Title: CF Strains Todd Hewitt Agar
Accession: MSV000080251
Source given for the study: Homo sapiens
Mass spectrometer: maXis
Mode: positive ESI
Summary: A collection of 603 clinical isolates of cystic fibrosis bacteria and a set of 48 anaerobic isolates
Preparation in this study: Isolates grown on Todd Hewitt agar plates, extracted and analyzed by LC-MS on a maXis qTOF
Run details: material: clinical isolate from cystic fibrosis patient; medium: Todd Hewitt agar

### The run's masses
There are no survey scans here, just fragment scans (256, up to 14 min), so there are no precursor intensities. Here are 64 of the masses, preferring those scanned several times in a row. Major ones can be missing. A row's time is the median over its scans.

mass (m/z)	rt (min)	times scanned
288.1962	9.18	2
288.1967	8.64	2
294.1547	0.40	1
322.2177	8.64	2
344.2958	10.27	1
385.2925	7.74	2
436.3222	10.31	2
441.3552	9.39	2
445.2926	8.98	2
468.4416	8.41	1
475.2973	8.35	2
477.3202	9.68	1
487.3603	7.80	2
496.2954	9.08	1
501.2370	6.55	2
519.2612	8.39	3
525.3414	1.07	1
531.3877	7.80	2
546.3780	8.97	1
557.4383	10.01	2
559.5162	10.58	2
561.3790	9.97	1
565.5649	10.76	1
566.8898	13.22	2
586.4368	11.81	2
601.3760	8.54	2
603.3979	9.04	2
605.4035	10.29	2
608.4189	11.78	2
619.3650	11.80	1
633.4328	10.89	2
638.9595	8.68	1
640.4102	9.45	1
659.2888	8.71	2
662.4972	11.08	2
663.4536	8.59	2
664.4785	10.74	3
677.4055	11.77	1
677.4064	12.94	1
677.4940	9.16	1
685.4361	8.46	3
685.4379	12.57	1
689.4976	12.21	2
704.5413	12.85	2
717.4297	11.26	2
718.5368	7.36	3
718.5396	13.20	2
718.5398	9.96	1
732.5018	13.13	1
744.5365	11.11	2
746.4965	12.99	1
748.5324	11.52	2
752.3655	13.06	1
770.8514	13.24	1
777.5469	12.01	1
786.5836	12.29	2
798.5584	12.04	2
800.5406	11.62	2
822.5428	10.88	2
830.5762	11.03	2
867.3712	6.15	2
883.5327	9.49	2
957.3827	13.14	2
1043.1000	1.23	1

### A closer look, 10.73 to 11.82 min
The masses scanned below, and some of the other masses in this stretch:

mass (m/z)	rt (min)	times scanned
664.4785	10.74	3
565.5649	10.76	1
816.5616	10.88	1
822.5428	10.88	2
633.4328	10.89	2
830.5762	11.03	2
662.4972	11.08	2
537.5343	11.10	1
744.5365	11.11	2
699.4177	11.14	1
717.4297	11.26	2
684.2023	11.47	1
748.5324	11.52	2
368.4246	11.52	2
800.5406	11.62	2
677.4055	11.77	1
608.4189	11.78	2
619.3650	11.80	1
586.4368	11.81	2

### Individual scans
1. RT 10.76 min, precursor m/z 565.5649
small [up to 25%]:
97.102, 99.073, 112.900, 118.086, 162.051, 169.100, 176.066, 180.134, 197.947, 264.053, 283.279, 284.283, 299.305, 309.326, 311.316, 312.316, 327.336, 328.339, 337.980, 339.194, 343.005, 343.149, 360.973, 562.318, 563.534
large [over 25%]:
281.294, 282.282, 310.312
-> Best ion formula, uncertain: C36H73N2O2+.

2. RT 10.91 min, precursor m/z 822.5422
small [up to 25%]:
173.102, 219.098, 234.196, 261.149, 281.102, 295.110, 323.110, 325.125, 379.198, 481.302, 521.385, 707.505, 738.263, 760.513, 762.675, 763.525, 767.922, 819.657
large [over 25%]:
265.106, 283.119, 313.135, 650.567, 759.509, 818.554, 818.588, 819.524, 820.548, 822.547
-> By mass alone: 173.102 C6H13N4O2+.

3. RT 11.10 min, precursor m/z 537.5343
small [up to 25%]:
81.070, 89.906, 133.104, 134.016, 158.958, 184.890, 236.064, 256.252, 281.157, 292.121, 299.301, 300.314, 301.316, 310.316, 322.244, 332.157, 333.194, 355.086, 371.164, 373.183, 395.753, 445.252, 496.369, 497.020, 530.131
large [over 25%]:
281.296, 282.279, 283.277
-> Best ion formula, uncertain: C34H69N2O2+. Some main peaks are unassigned, so the spectrum may be mixed.

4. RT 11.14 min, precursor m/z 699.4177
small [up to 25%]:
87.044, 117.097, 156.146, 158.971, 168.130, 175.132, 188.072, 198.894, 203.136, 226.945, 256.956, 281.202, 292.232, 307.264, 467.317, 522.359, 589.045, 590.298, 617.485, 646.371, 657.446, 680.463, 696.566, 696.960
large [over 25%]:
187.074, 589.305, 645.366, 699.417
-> By mass alone: 87.044 C4H7O2+.

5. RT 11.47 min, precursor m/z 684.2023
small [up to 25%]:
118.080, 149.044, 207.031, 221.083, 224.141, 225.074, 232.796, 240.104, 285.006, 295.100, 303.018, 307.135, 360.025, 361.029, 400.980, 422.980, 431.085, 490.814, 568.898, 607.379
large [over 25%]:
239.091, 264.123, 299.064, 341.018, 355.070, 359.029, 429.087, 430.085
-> Likely siloxane background ion. A better scan would help confirm this. Estimated probability 0.93.

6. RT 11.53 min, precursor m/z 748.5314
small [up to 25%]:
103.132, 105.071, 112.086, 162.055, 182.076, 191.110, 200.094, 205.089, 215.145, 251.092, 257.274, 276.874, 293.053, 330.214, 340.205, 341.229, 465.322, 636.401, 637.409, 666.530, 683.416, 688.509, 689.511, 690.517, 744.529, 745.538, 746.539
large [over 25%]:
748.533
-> Precursor loses C2H4O2 to 688.509. By mass alone: 105.071 C8H9+.

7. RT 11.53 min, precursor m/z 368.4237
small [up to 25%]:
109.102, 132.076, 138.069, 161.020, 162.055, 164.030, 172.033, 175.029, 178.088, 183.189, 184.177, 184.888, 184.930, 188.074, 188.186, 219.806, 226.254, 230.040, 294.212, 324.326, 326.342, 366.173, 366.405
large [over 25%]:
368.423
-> Best ion formula, uncertain: C25H54N+. A better scan would help confirm this.

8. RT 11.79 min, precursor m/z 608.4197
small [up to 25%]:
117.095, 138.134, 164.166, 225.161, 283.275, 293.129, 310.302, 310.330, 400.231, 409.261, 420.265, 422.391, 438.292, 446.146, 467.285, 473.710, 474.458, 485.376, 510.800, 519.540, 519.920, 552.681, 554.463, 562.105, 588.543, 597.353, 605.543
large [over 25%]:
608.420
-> Best ion formula, uncertain: C36H60NNaO3P+. This ion alone may not settle the call.

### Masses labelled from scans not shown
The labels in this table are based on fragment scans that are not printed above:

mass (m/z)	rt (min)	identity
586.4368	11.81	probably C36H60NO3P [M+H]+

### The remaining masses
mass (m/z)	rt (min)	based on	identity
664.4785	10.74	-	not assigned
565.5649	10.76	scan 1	tentatively C36H73N2O2+
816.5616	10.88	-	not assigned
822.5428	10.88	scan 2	not assigned
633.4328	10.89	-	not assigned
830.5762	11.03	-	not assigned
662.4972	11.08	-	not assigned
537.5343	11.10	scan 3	tentatively C34H69N2O2+ (the spectrum may be mixed)
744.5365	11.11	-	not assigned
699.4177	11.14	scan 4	not assigned
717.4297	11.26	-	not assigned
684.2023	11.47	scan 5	probably a siloxane background ion
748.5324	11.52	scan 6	not assigned
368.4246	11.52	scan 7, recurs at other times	tentatively C25H54N+ (perhaps background, or a peak's tail)
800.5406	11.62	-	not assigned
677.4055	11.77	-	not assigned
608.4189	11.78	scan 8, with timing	probably [M+Na]+ of the molecule that gives 586.4368 (C36H60NO3P)
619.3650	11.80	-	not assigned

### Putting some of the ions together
- At 11.81 min, 2 masses probably come from one molecule, C36H60NO3P: 586.4368 [M+H]+ and 608.4189 [M+Na]+.